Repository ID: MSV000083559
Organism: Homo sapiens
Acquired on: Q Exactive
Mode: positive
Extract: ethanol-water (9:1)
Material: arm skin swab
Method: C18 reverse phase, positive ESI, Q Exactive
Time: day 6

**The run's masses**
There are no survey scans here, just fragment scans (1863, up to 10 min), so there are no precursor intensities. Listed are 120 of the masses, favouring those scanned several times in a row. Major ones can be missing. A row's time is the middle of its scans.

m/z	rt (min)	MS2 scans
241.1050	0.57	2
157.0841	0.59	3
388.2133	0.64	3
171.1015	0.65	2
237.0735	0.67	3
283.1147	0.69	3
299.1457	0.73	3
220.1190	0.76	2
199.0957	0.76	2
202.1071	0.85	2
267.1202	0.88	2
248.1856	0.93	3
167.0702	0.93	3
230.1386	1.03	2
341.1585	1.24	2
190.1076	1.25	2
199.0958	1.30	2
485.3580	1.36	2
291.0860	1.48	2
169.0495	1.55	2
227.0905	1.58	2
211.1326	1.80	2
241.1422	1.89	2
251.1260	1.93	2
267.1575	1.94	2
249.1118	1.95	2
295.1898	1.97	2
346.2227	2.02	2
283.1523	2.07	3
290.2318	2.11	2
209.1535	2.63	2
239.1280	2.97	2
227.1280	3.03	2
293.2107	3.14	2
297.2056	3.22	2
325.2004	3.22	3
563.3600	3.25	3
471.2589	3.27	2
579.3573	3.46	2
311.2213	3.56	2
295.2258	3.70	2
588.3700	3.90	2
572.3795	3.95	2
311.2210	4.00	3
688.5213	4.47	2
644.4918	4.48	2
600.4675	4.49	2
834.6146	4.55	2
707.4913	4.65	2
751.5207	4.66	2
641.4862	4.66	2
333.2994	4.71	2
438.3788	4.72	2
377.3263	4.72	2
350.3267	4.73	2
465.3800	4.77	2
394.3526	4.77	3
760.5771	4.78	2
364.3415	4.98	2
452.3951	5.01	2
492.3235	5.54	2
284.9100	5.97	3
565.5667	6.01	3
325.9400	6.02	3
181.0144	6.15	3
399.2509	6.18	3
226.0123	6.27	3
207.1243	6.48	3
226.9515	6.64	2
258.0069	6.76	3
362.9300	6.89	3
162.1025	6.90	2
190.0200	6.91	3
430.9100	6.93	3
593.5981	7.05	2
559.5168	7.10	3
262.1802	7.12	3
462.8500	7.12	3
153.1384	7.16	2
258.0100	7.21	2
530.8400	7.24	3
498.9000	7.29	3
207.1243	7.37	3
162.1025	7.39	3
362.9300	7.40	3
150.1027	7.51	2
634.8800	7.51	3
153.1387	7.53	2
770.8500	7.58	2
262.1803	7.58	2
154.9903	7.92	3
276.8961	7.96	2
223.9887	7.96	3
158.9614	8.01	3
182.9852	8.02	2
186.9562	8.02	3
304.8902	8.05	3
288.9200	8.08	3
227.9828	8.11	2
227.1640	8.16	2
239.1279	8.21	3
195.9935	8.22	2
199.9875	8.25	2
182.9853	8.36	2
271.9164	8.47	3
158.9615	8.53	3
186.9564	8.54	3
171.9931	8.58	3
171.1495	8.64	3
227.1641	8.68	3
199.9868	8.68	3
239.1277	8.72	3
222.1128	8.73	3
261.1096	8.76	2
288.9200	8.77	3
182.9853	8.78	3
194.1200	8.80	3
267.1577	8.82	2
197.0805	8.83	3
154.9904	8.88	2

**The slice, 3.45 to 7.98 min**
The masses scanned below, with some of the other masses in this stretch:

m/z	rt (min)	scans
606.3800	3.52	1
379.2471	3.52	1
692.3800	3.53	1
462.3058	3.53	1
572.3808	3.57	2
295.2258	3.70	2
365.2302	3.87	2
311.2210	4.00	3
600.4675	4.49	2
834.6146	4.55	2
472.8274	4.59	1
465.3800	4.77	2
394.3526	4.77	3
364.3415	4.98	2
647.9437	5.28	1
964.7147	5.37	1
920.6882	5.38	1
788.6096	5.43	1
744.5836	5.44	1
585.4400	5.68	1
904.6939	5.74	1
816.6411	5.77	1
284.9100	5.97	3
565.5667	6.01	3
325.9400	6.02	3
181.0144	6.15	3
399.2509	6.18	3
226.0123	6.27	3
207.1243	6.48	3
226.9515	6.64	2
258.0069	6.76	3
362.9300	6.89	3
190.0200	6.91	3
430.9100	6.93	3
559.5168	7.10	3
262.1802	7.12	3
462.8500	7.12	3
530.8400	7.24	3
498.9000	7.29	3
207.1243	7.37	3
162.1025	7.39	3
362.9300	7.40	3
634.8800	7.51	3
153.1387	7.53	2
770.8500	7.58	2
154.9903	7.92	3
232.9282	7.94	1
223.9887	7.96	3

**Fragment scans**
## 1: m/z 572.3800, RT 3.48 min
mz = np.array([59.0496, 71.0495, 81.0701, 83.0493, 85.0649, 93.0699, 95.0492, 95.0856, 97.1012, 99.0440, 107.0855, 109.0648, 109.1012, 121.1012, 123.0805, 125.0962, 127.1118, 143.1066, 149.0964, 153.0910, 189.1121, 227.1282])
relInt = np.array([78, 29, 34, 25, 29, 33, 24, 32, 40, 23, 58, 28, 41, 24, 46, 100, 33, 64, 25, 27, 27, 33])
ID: Likely formula C30H50O9 ([M+NH4]+, ion C30H54NO9+). A better scan would help confirm this.
Fragment ions:
59.0496 C3H7O+
71.0495 C4H7O+
81.0701 C6H9+
83.0493 C5H7O+
85.0649 C5H9O+
93.0699 C7H9+
95.0492 C6H7O+
95.0856 C7H11+
97.1012 C7H13+
99.0440 C5H7O2+
107.0855 C8H11+
109.0648 C7H9O+
109.1012 C8H13+
121.1012 C9H13+
125.0962 C8H13O+
127.1118 C8H15O+
143.1066 C8H15O2+
149.0964 C10H13O+
153.0910 C9H13O2+
189.1121 C9H17O4+
227.1282 C12H19O4+

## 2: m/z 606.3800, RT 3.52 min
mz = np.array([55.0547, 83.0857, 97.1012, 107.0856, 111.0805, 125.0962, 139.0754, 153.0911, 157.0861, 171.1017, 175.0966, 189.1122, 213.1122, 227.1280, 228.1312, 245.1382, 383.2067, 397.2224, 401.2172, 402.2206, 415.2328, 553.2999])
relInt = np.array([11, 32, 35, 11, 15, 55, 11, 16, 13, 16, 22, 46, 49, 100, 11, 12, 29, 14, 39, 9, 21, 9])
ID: Low-mass fragments fit 107.0856 C8H11+, 97.1012 C7H13+, 83.0857 C6H11+, 55.0547 C4H7+.

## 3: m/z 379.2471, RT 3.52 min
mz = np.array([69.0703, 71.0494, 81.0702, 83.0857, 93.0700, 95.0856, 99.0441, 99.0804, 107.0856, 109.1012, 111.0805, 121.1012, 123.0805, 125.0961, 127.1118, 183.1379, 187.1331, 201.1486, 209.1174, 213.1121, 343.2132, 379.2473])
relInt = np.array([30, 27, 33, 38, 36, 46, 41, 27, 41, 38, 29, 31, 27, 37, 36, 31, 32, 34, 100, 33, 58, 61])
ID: Likely formula C22H34O5 ([M+H]+, ion C22H35O5+).
Fragment ions:
69.0703 C5H9+
71.0494 C4H7O+
81.0702 C6H9+
83.0857 C6H11+
93.0700 C7H9+
95.0856 C7H11+
99.0441 C5H7O2+
99.0804 C6H11O+
107.0856 C8H11+
109.1012 C8H13+
111.0805 C7H11O+
121.1012 C9H13+
125.0961 C8H13O+
127.1118 C8H15O+
183.1379 C11H19O2+
187.1331 C10H19O3+
201.1486 C11H21O3+
209.1174 C12H17O3+
213.1121 C11H17O4+
379.2473 C22H35O5+ (precursor)

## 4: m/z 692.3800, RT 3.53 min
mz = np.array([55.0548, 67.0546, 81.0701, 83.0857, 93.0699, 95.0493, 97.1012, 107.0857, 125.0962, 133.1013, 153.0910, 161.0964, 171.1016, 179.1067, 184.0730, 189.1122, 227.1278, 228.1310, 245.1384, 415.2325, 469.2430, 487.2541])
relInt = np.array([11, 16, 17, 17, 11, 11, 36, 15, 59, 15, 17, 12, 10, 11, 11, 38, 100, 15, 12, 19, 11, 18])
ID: Tentative formulas, best first: C40H54NO9+, score 0.09. Low-mass fragments fit 133.1013 C10H13+, 107.0857 C8H11+, 97.1012 C7H13+, 93.0699 C7H9+, 83.0857 C6H11+, 81.0701 C6H9+, 67.0546 C5H7+, 55.0548 C4H7+.

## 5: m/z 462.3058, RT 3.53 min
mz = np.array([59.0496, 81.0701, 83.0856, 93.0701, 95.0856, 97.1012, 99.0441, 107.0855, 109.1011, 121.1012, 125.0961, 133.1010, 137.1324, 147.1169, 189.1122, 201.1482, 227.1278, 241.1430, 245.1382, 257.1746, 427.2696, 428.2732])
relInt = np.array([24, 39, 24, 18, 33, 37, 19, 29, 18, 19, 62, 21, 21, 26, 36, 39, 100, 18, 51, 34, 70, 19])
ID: Likely formula C23H40O8 ([M+NH4]+, ion C23H44NO8+).
Fragment ions:
59.0496 C3H7O+
81.0701 C6H9+
83.0856 C6H11+
93.0701 C7H9+
95.0856 C7H11+
97.1012 C7H13+
99.0441 C5H7O2+
107.0855 C8H11+
109.1011 C8H13+
121.1012 C9H13+
125.0961 C8H13O+
133.1010 C10H13+
137.1324 C10H17+
147.1169 C11H15+
189.1122 C9H17O4+
201.1482 C11H21O3+
227.1278 C12H19O4+
241.1430 C13H21O4+
245.1382 C12H21O5+
257.1746 C14H25O4+
427.2696 C23H39O7+

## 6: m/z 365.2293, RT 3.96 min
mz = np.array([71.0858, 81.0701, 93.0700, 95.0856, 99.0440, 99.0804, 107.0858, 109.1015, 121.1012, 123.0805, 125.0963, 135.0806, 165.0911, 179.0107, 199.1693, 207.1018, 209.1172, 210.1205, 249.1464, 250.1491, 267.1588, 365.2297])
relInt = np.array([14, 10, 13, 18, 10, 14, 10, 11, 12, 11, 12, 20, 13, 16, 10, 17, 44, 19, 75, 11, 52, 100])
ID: Composition C19H34NaO5+; not identified further. This ion alone may not settle the call.
Fragment ions:
71.0858 C5H11+
81.0701 C6H9+
93.0700 C7H9+
95.0856 C7H11+
99.0440 C5H7O2+
99.0804 C6H11O+
107.0858 C8H11+
109.1015 C8H13+
121.1012 C9H13+
125.0963 C8H13O+
135.0806 C9H11O+
165.0911 C10H13O2+
199.1693 C12H23O2+
209.1172 C12H17O3+
249.1464 C13H22NaO3+
267.1588 C15H23O4+
365.2297 C19H34NaO5+ (precursor)

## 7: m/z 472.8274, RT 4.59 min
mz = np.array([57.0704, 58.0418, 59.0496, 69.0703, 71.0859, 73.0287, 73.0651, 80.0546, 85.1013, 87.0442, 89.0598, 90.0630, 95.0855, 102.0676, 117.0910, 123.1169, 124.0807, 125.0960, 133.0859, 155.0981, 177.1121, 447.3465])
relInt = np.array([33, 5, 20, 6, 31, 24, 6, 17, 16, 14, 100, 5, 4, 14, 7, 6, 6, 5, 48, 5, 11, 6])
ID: Low-mass fragments fit 123.1169 C9H15+, 89.0598 C4H9O2+, 87.0442 C4H7O2+, 85.1013 C6H13+, 73.0651 C4H9O+, 73.0287 C3H5O2+, 71.0859 C5H11+, 69.0703 C5H9+, 59.0496 C3H7O+, 57.0704 C4H9+.

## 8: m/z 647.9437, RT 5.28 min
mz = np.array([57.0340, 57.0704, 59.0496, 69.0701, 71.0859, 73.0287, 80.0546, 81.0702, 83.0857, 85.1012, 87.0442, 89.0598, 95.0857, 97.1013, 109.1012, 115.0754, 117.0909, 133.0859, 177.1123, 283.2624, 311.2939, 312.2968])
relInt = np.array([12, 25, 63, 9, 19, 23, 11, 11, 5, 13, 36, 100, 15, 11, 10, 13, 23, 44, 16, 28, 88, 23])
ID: Low-mass fragments fit 109.1012 C8H13+, 97.1013 C7H13+, 95.0857 C7H11+, 89.0598 C4H9O2+, 87.0442 C4H7O2+, 85.1012 C6H13+, 83.0857 C6H11+, 81.0702 C6H9+, 73.0287 C3H5O2+, 71.0859 C5H11+, 69.0701 C5H9+, 59.0496 C3H7O+, 57.0704 C4H9+, 57.0340 C3H5O+.

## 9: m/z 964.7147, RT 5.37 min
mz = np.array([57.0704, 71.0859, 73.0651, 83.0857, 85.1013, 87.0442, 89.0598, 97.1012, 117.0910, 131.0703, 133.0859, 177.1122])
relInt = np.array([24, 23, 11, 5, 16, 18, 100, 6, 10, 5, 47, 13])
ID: Likely formula C48H98O17 ([M+NH4]+, ion C48H102NO17+).
Fragment ions:
57.0704 C4H9+
71.0859 C5H11+
73.0651 C4H9O+
83.0857 C6H11+
85.1013 C6H13+
87.0442 C4H7O2+
89.0598 C4H9O2+
97.1012 C7H13+
117.0910 C6H13O2+
131.0703 C6H11O3+
133.0859 C6H13O3+
177.1122 C8H17O4+

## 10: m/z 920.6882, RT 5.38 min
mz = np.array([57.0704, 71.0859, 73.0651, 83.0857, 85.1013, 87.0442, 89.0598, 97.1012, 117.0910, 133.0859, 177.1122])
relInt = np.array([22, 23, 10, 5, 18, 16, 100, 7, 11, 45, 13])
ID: Likely formula C46H94O16 ([M+NH4]+, ion C46H98NO16+). Likely class: Organooxygen compounds.
Fragment ions:
57.0704 C4H9+
71.0859 C5H11+
73.0651 C4H9O+
83.0857 C6H11+
85.1013 C6H13+
87.0442 C4H7O2+
89.0598 C4H9O2+
97.1012 C7H13+
117.0910 C6H13O2+
133.0859 C6H13O3+
177.1122 C8H17O4+

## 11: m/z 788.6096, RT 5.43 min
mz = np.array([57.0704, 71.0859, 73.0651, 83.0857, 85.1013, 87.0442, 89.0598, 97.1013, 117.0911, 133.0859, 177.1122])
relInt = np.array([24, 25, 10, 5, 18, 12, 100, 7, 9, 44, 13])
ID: Likely formula C40H82O13 ([M+NH4]+, ion C40H86NO13+). Likely class: Organooxygen compounds.
Candidates for C40H82O13 [M+NH4]+, with the chance of each:
CCCCCCCCCCCCCCCCOCCOCCOCCOCCOCCOCCOCCOCCOCCOCCOCCOCCO: 0.48
CCCCCCCCCCCCC(CC)COCCOCCOCCOCCOCCOCCOCCOCCOCCOCCOCCOCCO: 0.03
not listed: 0.49
Fragment ions:
57.0704 C4H9+
71.0859 C5H11+
73.0651 C4H9O+
83.0857 C6H11+
85.1013 C6H13+
87.0442 C4H7O2+
89.0598 C4H9O2+
97.1013 C7H13+
117.0911 C6H13O2+
133.0859 C6H13O3+
177.1122 C8H17O4+

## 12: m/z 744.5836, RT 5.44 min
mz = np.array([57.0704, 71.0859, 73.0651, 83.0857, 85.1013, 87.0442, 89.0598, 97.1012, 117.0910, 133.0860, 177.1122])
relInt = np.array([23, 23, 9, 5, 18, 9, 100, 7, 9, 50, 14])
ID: Likely formula C38H78O12 ([M+NH4]+, ion C38H82NO12+). Likely class: Organooxygen compounds.
Candidates for C38H78O12 [M+NH4]+, with the chance of each:
CCCCCCCCCCCCCCCCOCCOCCOCCOCCOCCOCCOCCOCCOCCOCCOCCO: 0.44
not listed: 0.56
Fragment ions:
57.0704 C4H9+
71.0859 C5H11+
73.0651 C4H9O+
83.0857 C6H11+
85.1013 C6H13+
87.0442 C4H7O2+
89.0598 C4H9O2+
97.1012 C7H13+
117.0910 C6H13O2+
133.0860 C6H13O3+
177.1122 C8H17O4+

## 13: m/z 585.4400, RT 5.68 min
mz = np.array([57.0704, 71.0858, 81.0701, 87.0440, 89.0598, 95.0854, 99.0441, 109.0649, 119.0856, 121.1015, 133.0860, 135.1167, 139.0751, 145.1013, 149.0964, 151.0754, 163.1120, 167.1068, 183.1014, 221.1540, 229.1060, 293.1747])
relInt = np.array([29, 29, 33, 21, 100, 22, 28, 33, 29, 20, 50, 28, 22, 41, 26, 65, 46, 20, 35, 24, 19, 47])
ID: Low-mass fragments fit 149.0964 C10H13O+, 145.1013 C11H13+, 135.1167 C10H15+, 121.1015 C9H13+, 119.0856 C9H11+, 95.0854 C7H11+, 89.0598 C4H9O2+, 87.0440 C4H7O2+, 81.0701 C6H9+, 71.0858 C5H11+, 57.0704 C4H9+.

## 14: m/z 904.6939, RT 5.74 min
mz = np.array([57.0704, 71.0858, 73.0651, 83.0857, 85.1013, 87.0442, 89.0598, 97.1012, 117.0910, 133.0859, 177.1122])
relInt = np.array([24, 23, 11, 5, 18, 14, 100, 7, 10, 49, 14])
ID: Likely formula C46H94O15 ([M+NH4]+, ion C46H98NO15+).
Candidates for C46H94O15 [M+NH4]+, with the chance of each:
CCCCCCCCCCCCCCCCCCOCCOCCOCCOCCOCCOCCOCCOCCOCCOCCOCCOCCOCCOCCO: 0.49
not listed: 0.51
Fragment ions:
57.0704 C4H9+
71.0858 C5H11+
73.0651 C4H9O+
83.0857 C6H11+
85.1013 C6H13+
87.0442 C4H7O2+
89.0598 C4H9O2+
97.1012 C7H13+
117.0910 C6H13O2+
133.0859 C6H13O3+
177.1122 C8H17O4+

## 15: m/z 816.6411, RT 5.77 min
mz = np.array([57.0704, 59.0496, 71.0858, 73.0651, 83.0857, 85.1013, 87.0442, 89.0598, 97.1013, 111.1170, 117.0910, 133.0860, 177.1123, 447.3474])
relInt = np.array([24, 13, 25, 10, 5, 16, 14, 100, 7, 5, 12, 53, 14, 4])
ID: Likely formula C42H86O13 ([M+NH4]+, ion C42H90NO13+).
Candidates for C42H86O13 [M+NH4]+, with the chance of each:
CCCCCCCCCCCCCCCCCCOCCOCCOCCOCCOCCOCCOCCOCCOCCOCCOCCOCCO: 0.49
not listed: 0.51
Fragment ions:
57.0704 C4H9+
59.0496 C3H7O+
71.0858 C5H11+
73.0651 C4H9O+
83.0857 C6H11+
85.1013 C6H13+
87.0442 C4H7O2+
89.0598 C4H9O2+
97.1013 C7H13+
111.1170 C8H15+
117.0910 C6H13O2+
133.0860 C6H13O3+
177.1123 C8H17O4+
447.3474 C28H47O4+

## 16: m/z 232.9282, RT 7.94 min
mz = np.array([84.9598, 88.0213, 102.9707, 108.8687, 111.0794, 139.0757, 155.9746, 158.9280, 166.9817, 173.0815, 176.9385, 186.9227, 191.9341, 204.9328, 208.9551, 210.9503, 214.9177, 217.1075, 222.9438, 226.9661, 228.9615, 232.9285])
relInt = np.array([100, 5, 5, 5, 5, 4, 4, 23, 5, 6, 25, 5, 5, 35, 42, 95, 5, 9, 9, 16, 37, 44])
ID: Reads as inorganic or metal-containing ion.

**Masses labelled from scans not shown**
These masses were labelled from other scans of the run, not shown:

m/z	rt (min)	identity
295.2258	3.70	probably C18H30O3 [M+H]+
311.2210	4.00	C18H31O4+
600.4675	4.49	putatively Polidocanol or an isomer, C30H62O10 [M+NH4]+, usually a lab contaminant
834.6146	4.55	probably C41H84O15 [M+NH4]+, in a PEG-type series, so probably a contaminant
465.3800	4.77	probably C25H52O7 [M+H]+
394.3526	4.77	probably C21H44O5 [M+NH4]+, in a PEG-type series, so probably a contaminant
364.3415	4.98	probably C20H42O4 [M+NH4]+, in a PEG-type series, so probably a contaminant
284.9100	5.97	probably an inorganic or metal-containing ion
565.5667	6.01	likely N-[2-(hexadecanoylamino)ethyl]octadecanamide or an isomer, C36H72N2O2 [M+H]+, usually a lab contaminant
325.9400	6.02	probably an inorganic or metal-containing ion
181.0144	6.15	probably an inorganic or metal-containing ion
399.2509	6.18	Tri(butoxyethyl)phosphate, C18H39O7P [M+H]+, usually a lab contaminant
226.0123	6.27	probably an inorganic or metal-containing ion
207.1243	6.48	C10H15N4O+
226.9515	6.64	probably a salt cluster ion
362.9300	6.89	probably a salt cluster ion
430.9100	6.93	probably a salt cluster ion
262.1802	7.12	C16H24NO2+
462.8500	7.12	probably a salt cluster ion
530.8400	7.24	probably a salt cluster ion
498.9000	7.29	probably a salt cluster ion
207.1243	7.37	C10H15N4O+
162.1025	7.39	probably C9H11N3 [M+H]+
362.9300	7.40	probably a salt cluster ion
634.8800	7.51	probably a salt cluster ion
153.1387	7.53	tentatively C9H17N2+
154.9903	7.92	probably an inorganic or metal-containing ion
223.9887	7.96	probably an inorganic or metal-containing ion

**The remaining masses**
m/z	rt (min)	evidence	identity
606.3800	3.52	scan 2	unknown
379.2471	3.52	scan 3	probably C22H34O5 [M+H]+
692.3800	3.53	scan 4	unknown
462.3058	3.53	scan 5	probably C23H40O8 [M+NH4]+
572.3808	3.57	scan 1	probably C30H50O9 [M+NH4]+
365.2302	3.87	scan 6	probably C19H34NaO5+
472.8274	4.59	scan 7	unknown
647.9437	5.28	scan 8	unknown
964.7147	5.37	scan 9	probably C48H98O17 [M+NH4]+, in a PEG-type series, so probably a contaminant
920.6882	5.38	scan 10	probably C46H94O16 [M+NH4]+, in a PEG-type series, so probably a contaminant
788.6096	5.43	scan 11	probably C40H82O13 [M+NH4]+, in a PEG-type series, so probably a contaminant
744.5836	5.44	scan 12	probably C38H78O12 [M+NH4]+, in a PEG-type series, so probably a contaminant
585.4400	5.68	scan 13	unknown
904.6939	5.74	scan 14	probably C46H94O15 [M+NH4]+, in a PEG-type series, so probably a contaminant
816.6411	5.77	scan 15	probably C42H86O13 [M+NH4]+, in a PEG-type series, so probably a contaminant
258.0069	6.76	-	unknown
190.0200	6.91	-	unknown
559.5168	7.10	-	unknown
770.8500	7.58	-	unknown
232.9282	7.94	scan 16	probably an inorganic or metal-containing ion